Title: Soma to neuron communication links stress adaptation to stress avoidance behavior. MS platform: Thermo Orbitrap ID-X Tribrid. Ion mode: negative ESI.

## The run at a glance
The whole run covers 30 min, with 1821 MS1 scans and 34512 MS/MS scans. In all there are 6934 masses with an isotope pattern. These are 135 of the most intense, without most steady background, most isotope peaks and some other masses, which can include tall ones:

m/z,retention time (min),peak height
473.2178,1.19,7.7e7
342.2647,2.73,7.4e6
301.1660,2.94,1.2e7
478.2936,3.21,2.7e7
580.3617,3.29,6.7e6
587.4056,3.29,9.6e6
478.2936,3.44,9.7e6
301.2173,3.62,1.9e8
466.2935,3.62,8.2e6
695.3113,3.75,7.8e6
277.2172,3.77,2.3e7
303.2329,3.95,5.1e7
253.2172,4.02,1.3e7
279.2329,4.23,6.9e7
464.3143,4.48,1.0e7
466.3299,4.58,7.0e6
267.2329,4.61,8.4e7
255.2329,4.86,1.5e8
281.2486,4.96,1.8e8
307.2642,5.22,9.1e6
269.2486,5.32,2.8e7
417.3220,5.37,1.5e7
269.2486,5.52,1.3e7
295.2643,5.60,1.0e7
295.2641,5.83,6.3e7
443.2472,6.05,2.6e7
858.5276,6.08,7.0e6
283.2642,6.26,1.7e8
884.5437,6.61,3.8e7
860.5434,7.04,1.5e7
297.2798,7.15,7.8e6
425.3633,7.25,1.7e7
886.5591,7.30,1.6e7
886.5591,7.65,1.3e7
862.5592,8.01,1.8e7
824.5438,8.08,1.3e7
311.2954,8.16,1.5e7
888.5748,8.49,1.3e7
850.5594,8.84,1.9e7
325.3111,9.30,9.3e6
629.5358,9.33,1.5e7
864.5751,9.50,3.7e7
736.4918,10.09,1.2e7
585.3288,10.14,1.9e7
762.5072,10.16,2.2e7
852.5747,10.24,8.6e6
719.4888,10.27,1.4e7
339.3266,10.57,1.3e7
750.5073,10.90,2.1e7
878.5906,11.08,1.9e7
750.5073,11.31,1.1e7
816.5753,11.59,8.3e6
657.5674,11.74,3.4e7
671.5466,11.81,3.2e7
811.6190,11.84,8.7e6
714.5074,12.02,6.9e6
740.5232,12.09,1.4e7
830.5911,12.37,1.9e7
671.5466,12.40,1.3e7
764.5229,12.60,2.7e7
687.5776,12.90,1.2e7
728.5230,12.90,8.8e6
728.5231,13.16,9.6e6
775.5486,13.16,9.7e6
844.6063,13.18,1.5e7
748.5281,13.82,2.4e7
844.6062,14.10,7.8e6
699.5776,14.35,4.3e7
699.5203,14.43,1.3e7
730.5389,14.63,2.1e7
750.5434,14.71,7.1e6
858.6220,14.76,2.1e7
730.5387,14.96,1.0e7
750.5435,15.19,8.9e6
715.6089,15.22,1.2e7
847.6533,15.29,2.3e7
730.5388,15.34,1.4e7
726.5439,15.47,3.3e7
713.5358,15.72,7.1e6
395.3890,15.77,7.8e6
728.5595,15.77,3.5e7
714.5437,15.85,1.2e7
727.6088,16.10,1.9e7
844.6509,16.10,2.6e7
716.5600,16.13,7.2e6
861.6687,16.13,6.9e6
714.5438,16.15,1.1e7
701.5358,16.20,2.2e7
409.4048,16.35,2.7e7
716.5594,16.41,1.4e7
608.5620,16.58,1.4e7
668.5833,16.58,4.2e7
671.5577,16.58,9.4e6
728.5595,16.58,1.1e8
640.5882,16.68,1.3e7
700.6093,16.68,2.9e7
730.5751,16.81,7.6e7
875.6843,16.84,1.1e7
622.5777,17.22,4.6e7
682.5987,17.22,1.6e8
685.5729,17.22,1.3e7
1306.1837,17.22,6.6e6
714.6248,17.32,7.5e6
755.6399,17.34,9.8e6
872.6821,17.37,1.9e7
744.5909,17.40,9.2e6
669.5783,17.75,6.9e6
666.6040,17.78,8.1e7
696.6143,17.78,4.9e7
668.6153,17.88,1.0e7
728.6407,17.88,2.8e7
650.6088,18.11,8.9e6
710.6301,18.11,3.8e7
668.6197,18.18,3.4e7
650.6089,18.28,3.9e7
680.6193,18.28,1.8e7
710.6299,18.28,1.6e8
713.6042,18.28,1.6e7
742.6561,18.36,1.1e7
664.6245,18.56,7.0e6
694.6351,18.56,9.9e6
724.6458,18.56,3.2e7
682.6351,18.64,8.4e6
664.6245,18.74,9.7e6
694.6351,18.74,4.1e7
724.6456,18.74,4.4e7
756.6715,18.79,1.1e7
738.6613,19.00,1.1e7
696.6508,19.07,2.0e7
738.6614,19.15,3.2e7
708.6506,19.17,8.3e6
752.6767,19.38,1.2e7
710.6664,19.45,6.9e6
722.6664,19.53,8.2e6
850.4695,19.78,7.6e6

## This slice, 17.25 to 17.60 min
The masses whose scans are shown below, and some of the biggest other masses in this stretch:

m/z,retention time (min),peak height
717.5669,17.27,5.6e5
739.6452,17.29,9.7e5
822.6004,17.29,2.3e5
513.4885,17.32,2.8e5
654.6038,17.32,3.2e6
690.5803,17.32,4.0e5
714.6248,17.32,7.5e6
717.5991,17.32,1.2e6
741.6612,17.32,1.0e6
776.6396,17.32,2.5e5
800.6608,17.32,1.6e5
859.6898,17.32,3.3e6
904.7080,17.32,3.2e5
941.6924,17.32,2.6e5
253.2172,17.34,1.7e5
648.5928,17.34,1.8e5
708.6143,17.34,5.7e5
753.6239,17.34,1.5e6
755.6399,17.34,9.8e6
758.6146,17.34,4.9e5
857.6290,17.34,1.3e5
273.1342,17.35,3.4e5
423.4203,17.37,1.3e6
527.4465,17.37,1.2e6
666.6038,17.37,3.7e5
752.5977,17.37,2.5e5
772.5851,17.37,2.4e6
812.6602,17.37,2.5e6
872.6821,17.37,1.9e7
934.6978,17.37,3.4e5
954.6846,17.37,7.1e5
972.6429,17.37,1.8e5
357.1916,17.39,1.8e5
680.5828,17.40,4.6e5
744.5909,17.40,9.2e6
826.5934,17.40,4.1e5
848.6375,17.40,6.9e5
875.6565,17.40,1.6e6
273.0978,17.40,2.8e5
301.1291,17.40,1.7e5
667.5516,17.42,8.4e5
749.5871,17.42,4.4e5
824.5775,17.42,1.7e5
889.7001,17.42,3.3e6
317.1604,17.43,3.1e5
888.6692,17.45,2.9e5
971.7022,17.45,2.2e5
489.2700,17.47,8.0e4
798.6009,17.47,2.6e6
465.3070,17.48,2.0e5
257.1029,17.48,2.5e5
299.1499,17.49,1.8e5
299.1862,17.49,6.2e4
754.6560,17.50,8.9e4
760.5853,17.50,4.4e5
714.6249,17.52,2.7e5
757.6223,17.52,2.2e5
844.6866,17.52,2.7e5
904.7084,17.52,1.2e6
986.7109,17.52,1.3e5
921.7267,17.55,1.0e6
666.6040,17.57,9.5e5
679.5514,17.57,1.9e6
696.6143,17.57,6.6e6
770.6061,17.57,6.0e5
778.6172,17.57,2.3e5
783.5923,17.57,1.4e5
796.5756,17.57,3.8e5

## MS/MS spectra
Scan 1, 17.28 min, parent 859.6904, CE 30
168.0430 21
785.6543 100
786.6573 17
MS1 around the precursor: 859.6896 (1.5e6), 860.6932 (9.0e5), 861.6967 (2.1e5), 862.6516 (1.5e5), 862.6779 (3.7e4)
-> Lipid SM 41:1;O2 (C46H93N2O6P, [M+CH3COO]-); chains and positions are not fixed. (p = 0.97).
Peak formulas, by exact mass:
- 785.6543 = C45H90N2O6P- loss of C3H6O2
- 168.0430 = C4H11NO4P-

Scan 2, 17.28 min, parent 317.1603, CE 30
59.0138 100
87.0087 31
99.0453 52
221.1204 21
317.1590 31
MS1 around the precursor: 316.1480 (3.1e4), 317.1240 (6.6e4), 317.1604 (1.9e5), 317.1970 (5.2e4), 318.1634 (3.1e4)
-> Composition C15H25O7-; not identified further. (p = 0.95).
Peak formulas, by exact mass:
- 317.1590 = C15H25O7- (precursor)
- 99.0453 = C5H7O2-
- 87.0087 = C3H3O3-
- 59.0138 = C2H3O2-

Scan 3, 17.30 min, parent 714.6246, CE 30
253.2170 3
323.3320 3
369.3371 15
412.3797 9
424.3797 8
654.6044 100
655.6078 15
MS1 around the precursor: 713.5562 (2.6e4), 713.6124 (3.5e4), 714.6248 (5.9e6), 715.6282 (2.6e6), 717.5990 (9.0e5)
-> Composition C42H84NO7-; not identified further. (p = 1.00). Likely class: Sphingolipids.
Peak formulas, by exact mass:
- 654.6044 = C40H80NO5- loss of C2H4O2
- 424.3797 = C26H50NO3-
- 412.3797 = C25H50NO3-
- 369.3371 = C23H45O3-

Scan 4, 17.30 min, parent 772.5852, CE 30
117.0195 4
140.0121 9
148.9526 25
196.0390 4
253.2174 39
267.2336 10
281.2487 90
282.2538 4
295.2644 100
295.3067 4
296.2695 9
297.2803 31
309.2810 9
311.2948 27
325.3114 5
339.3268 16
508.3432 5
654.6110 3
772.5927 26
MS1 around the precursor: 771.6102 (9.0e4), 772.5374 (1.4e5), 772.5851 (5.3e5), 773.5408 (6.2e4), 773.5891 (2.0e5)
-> Lipid: PE 38:1 (C43H84NO8P, [M-H]-).
Peak formulas, by exact mass:
- 772.5927 = C43H83NO8P- (precursor)
- 339.3268 = C22H43O2-
- 325.3114 = C21H41O2-
- 311.2948 = C20H39O2-
- 297.2803 = C19H37O2-
- 295.2644 = C19H35O2-
- 281.2487 = C18H33O2-
- 267.2336 = C17H31O2-
- 253.2174 = C16H29O2-
- 148.9526 = C2NO5P-•
- 140.0121 = C2H7NO4P-

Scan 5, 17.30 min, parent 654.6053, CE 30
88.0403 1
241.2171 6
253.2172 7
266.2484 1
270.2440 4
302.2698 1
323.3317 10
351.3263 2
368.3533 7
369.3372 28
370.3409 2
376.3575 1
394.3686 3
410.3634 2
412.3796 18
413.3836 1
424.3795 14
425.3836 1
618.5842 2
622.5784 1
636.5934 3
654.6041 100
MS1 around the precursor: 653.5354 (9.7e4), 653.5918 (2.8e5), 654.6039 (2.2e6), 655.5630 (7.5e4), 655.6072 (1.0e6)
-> Elutes with scan 3, and together they fit one molecule, C40H81NO5, as [M+CH3COO]- there and [M-H]- here. The ion is then C40H80NO5-.
Peak formulas, by exact mass:
- 654.6041 = C40H80NO5- (precursor)
- 636.5934 = C40H78NO4- loss of H2O
- 622.5784 = C39H76NO4- loss of CH4O
- 618.5842 = C40H76NO3- loss of 2 H2O
- 424.3795 = C26H50NO3-
- 412.3796 = C25H50NO3-
- 410.3634 = C25H48NO3-
- 394.3686 = C25H48NO2-
- 369.3372 = C23H45O3-
- 368.3533 = C23H46NO2-
- 351.3263 = C23H43O2-
- 323.3317 = C22H43O-
- 302.2698 = C17H36NO3-
- 270.2440 = C16H32NO2-
- 253.2172 = C16H29O2-
- 241.2171 = C15H29O2-
- 88.0403 = C3H6NO2-

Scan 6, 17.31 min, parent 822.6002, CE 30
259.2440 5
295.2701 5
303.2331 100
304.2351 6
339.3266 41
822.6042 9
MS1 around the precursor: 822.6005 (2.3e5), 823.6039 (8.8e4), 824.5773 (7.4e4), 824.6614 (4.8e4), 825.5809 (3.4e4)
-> Likely formula C47H86NO8P ([M-H]-, ion C47H85NO8P-). (p = 0.99). Likely class: Glycerophospholipids.
Peak formulas, by exact mass:
- 822.6042 = C47H85NO8P- (precursor)
- 339.3266 = C22H43O2-
- 303.2331 = C20H31O2-
- 259.2440 = C19H31-

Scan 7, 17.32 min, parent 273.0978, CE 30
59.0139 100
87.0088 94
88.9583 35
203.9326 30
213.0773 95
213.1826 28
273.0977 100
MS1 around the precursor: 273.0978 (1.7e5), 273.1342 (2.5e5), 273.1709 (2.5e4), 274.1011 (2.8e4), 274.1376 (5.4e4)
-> Composition C12H17O7-; not identified further. (p = 0.99).
Peak formulas, by exact mass:
- 273.0977 = C12H17O7- (precursor)
- 213.0773 = C10H13O5- loss of C2H4O2
- 87.0088 = C3H3O3-
- 59.0139 = C2H3O2-

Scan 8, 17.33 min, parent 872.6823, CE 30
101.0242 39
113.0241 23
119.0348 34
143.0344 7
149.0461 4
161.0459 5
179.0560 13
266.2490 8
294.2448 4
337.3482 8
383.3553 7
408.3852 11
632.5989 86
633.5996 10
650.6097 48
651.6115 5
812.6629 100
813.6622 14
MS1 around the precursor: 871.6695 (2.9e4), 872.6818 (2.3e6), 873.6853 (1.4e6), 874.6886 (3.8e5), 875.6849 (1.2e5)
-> Likely formula C47H91NO9 ([M+CH3COO]-, ion C49H94NO11-). (p = 0.99). Likely class: Sphingolipids.
Peak formulas, by exact mass:
- 812.6629 = C47H90NO9- loss of C2H4O2
- 650.6097 = C41H80NO4-
- 632.5989 = C41H78NO3-
- 408.3852 = C26H50NO2-
- 337.3482 = C23H45O-
- 266.2490 = C17H32NO-
- 179.0560 = C6H11O6-
- 161.0459 = C6H9O5-
- 143.0344 = C6H7O4-
- 119.0348 = C4H7O4-
- 113.0241 = C5H5O3-
- 101.0242 = C4H5O3-

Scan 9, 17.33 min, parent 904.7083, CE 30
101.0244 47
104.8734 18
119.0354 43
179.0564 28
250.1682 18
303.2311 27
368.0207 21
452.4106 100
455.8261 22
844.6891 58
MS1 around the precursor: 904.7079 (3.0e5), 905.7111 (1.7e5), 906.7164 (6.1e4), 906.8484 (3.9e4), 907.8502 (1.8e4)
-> Likely formula C48H95NO10 ([M+CH3COO]-, ion C50H98NO12-). (p = 0.92).
Peak formulas, by exact mass:
- 844.6891 = C48H94NO10- loss of C2H4O2
- 452.4106 = C28H54NO3-
- 179.0564 = C6H11O6-
- 119.0354 = C4H7O4-
- 101.0244 = C4H5O3-

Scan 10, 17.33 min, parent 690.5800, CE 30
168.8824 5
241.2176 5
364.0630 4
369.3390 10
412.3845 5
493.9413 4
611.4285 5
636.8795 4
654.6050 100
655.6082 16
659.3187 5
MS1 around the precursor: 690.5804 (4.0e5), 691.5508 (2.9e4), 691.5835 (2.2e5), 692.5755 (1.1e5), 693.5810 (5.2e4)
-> Comes out with scan 5, and the two masses fit one molecule, C40H81NO5, as [M-H]- there and [M+Cl]- here. Lipid Cer 40:0;O4 (C40H81NO5, [M+Cl]-); chains and positions are not fixed. (p = 0.91).
Peak formulas, by exact mass:
- 654.6050 = C40H80NO5- loss of HCl
- 241.2176 = C15H29O2-

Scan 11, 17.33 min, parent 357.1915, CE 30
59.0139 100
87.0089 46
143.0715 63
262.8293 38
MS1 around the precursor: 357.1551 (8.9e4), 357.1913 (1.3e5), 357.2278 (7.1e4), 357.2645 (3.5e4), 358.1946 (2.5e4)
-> Composition C18H29O7-; not identified further. (p = 0.99).
Peak formulas, by exact mass:
- 143.0715 = C7H11O3-
- 87.0089 = C3H3O3-
- 59.0139 = C2H3O2-

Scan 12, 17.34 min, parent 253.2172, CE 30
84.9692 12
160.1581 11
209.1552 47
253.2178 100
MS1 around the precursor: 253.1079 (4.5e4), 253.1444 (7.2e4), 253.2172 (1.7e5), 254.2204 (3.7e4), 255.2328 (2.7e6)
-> Composition C16H29O2-; not identified further. Possibly formed in the source. (p = 0.98).
Peak formulas, by exact mass:
- 253.2178 = C16H29O2- (precursor)
- 209.1552 = C13H21O2- loss of C3H8

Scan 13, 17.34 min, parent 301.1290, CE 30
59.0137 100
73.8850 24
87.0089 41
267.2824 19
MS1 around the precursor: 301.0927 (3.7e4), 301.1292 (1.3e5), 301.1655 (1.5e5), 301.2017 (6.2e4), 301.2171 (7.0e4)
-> Composition C14H21O7-; not identified further. (p = 0.91).
Peak formulas, by exact mass:
- 87.0089 = C3H3O3-
- 59.0137 = C2H3O2-

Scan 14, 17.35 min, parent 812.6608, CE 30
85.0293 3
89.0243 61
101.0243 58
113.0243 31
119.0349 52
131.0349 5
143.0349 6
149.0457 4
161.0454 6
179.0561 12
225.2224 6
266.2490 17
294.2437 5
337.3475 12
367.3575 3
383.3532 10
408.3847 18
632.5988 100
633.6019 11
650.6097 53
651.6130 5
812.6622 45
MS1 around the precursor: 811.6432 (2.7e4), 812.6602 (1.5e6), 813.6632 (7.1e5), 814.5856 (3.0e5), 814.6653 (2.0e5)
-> Appears at about the same time as scan 8, and the two masses fit one molecule, C47H91NO9, as [M+CH3COO]- there and [M-H]- here. Lipid HexCer 41:1;O3 (C47H91NO9, [M-H]-); chains and positions are not fixed. (p = 0.98).
Peak formulas, by exact mass:
- 812.6622 = C47H90NO9- (precursor)
- 650.6097 = C41H80NO4-
- 632.5988 = C41H78NO3-
- 408.3847 = C26H50NO2-
- 383.3532 = C24H47O3-
- 337.3475 = C23H45O-
- 294.2437 = C18H32NO2-
- 266.2490 = C17H32NO-
- 225.2224 = C15H29O-
- 179.0561 = C6H11O6-
- 161.0454 = C6H9O5-
- 143.0349 = C6H7O4-
- 131.0349 = C5H7O4-
- 119.0349 = C4H7O4-
- 113.0243 = C5H5O3-
- 101.0243 = C4H5O3-
- 89.0243 = C3H5O3-

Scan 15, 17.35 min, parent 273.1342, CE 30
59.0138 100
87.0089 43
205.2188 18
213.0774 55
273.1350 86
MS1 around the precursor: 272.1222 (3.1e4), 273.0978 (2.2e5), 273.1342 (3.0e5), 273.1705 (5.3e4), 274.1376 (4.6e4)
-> Composition C13H21O6-; not identified further. (p = 0.99).
Peak formulas, by exact mass:
- 273.1350 = C13H21O6- (precursor)
- 213.0774 = C10H13O5- loss of C3H8O
- 87.0089 = C3H3O3-
- 59.0138 = C2H3O2-

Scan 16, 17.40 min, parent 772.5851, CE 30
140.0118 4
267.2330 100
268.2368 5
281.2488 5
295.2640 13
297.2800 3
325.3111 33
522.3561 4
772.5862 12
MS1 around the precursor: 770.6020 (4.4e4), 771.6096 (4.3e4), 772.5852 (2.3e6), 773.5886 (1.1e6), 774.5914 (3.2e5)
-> Fragments are those of a phosphatidylethanolamine. Mass fits PE 17:1_21:0, C43H84NO8P, as [M-H]-.
Peak formulas, by exact mass:
- 772.5862 = C43H83NO8P- (precursor)
- 325.3111 = C21H41O2-
- 295.2640 = C19H35O2-
- 281.2488 = C18H33O2-
- 267.2330 = C17H31O2-

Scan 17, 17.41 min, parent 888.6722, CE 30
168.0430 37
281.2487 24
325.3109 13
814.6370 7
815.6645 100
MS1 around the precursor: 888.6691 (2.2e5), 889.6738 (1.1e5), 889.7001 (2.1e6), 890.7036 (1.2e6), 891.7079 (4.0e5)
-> Lipid: PC 18:1_21:0 (C47H92NO8P, [M+CH3COO]-). Double-bond positions are not determined.
Peak formulas, by exact mass:
- 325.3109 = C21H41O2-
- 281.2487 = C18H33O2-
- 168.0430 = C4H11NO4P-

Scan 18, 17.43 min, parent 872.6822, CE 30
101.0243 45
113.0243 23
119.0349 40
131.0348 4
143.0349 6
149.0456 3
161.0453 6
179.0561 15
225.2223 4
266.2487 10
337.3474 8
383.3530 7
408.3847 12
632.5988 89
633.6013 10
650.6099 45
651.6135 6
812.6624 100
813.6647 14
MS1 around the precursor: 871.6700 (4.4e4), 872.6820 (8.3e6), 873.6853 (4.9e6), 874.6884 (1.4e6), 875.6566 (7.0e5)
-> Likely formula C47H91NO9 ([M+CH3COO]-, ion C49H94NO11-). (p = 0.99). Likely class: Sphingolipids.
Peak formulas, by exact mass:
- 812.6624 = C47H90NO9- loss of C2H4O2
- 650.6099 = C41H80NO4-
- 632.5988 = C41H78NO3-
- 408.3847 = C26H50NO2-
- 383.3530 = C24H47O3-
- 337.3474 = C23H45O-
- 266.2487 = C17H32NO-
- 225.2223 = C15H29O-
- 179.0561 = C6H11O6-
- 161.0453 = C6H9O5-
- 143.0349 = C6H7O4-
- 131.0348 = C5H7O4-
- 119.0349 = C4H7O4-
- 113.0243 = C5H5O3-
- 101.0243 = C4H5O3-

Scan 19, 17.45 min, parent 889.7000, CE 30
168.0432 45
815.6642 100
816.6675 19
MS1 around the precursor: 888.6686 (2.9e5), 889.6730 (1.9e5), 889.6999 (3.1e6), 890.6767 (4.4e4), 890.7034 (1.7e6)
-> Lipid SM 42:1;O3 (C47H95N2O7P, [M+CH3COO]-); chains and positions are not fixed. (p = 0.96).
Peak formulas, by exact mass:
- 815.6642 = C46H92N2O7P- loss of C3H6O2
- 168.0432 = C4H11NO4P-

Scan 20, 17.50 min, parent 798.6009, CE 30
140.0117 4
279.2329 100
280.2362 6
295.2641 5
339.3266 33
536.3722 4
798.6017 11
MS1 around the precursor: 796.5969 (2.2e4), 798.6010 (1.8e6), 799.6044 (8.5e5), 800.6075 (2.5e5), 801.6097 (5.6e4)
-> The fragments point to phosphatidylethanolamine: PE 18:2_22:0, C45H86NO8P, [M-H]-.
Peak formulas, by exact mass:
- 798.6017 = C45H85NO8P- (precursor)
- 536.3722 = C27H55NO7P-
- 339.3266 = C22H43O2-
- 295.2641 = C19H35O2-
- 279.2329 = C18H31O2-

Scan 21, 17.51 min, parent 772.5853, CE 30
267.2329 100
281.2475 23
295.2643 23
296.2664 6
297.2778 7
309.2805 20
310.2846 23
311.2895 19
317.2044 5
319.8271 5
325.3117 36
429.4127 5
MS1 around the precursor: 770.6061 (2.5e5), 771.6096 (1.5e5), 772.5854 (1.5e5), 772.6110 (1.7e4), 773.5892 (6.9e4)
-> Likely formula C43H84NO8P ([M-H]-, ion C43H83NO8P-). (p = 0.95). Likely class: Glycerophospholipids.
Peak formulas, by exact mass:
- 325.3117 = C21H41O2-
- 309.2805 = C20H37O2-
- 295.2643 = C19H35O2-
- 267.2329 = C17H31O2-

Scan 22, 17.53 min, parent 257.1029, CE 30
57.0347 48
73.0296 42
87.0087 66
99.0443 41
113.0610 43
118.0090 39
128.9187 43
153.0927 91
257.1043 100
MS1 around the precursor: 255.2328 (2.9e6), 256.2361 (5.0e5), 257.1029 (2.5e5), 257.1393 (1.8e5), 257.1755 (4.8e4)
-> Ion formula probably C12H17O6-. (p = 0.81) The spectrum may be mixed.
Peak formulas, by exact mass:
- 257.1043 = C12H17O6- (precursor)
- 153.0927 = C9H13O2-
- 113.0610 = C6H9O2-
- 99.0443 = C5H7O2-
- 87.0087 = C3H3O3-
- 73.0296 = C3H5O2-
- 57.0347 = C3H5O-

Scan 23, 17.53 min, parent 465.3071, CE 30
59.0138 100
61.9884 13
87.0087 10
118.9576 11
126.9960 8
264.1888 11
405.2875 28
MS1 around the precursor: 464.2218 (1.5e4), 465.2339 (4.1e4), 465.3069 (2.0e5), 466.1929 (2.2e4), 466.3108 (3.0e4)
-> Neutral losses: C2H4O2 to 405.2875.

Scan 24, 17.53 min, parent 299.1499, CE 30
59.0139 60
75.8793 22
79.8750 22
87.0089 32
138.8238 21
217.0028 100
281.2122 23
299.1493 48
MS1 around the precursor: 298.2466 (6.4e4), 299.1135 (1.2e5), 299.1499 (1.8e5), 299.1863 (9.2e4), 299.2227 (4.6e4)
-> Ion formula probably C15H23O6-. Another ion of the same compound would help confirm this. The spectrum may be mixed.

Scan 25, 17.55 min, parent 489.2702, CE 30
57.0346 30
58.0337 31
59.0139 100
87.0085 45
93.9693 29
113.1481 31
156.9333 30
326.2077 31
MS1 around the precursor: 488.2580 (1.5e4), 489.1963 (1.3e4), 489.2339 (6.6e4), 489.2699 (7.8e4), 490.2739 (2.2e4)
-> Ion formula probably C24H41O10-. This scan alone may not settle the call. (p = 0.89) The spectrum may be mixed.
Peak formulas, by exact mass:
- 87.0085 = C3H3O3-
- 59.0139 = C2H3O2-
- 57.0346 = C3H5O-

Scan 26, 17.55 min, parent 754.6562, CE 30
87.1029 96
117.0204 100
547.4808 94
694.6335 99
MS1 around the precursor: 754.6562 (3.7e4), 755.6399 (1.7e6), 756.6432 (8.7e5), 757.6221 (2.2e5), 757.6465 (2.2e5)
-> Ion formula probably C45H88NO7-.

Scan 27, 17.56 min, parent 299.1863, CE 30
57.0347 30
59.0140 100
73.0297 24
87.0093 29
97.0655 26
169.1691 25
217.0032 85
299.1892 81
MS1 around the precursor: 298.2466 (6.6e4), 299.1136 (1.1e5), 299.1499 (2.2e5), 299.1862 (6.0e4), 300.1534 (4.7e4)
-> Unassigned. The spectrum may be mixed.

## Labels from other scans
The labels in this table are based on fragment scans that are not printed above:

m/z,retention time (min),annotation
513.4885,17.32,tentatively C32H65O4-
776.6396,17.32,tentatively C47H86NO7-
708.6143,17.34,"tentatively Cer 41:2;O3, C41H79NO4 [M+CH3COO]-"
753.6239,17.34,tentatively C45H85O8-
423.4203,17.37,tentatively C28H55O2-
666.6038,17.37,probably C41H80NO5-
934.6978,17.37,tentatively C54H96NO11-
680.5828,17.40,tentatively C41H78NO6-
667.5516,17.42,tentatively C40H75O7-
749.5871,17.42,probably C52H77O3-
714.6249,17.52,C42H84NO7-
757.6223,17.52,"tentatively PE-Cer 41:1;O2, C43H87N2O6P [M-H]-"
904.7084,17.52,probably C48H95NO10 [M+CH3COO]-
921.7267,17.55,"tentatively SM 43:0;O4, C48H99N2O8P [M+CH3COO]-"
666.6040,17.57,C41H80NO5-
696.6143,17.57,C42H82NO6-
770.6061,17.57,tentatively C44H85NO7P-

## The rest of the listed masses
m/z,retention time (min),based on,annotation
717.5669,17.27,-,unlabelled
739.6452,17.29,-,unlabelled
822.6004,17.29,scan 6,probably C47H86NO8P [M-H]-
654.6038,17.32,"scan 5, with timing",probably [M-H]- of the molecule that gives 690.5803 (Cer 40:0;O4)
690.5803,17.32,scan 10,"Cer 40:0;O4, C40H81NO5 [M+Cl]-"
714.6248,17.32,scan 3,C42H84NO7-
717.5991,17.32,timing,probably [M+NO3]- of the molecule that gives 690.5803 (Cer 40:0;O4)
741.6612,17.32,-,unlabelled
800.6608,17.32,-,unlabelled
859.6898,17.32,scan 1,"SM 41:1;O2, C46H93N2O6P [M+CH3COO]-"
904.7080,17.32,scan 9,probably C48H95NO10 [M+CH3COO]-
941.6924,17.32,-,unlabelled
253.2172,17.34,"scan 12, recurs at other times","C16H29O2- (perhaps background, or a peak's tail)"
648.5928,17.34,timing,probably [M-H]- of the molecule that gives 708.6143 (tentatively Cer 41:2;O3)
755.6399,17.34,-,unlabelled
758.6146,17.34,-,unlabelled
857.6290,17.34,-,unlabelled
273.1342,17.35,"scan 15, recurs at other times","C13H21O6- (perhaps background, or a peak's tail)"
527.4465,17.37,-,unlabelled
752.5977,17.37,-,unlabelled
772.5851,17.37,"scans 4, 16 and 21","PE 38:1, C43H84NO8P [M-H]-"
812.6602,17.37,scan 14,"HexCer 41:1;O3, C47H91NO9 [M-H]-"
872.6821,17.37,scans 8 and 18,probably C47H91NO9 [M+CH3COO]-
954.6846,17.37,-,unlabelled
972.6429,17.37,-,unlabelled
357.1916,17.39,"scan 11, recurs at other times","C18H29O7- (perhaps background, or a peak's tail)"
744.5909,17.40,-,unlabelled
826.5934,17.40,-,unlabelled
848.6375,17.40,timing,probably [M+Cl]- of the molecule that gives 812.6602 (HexCer 41:1;O3)
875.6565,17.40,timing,probably [M+NO3]- of the molecule that gives 812.6602 (HexCer 41:1;O3)
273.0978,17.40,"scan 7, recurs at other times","C12H17O7- (perhaps background, or a peak's tail)"
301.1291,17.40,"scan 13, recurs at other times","C14H21O7- (perhaps background, or a peak's tail)"
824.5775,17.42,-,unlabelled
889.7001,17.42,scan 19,"SM 42:1;O3, C47H95N2O7P [M+CH3COO]-"
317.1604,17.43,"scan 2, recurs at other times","C15H25O7- (perhaps background, or a peak's tail)"
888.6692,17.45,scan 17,"PC 18:1_21:0, C47H92NO8P [M+CH3COO]-"
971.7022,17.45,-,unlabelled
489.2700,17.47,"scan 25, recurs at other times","tentatively C24H41O10- (the spectrum may be mixed) (perhaps background, or a peak's tail)"
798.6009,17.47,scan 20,"PE 18:2_22:0, C45H86NO8P [M-H]-"
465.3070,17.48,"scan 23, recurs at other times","unlabelled (perhaps background, or a peak's tail)"
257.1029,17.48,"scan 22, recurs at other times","tentatively C12H17O6- (the spectrum may be mixed) (perhaps background, or a peak's tail)"
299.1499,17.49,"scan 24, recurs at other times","tentatively C15H23O6- (the spectrum may be mixed) (perhaps background, or a peak's tail)"
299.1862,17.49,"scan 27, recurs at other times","unlabelled (perhaps background, or a peak's tail)"
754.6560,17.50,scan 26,tentatively C45H88NO7-
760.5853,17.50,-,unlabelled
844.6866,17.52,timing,probably [M-H]- of the molecule that gives 904.7084 (C48H95NO10)
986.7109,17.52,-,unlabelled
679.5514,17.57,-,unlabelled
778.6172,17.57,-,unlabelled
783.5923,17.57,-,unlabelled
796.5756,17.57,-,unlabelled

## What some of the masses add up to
- At 17.32 min, 3 masses probably come from one molecule, Cer 40:0;O4 (C40H81NO5): 690.5803 [M+Cl]-, 654.6038 [M-H]- and 717.5991 [M+NO3]-.
- At 17.34 min, 2 masses probably come from one molecule, tentatively Cer 41:2;O3 (C41H79NO4): 708.6143 [M+CH3COO]- and 648.5928 [M-H]-.
- At 17.37 min, 3 masses probably come from one molecule, HexCer 41:1;O3 (C47H91NO9): 812.6602 [M-H]-, 848.6375 [M+Cl]- and 875.6565 [M+NO3]-.
- At 17.52 min, 2 masses probably come from one molecule, C48H95NO10: 904.7084 [M+CH3COO]- and 844.6866 [M-H]-.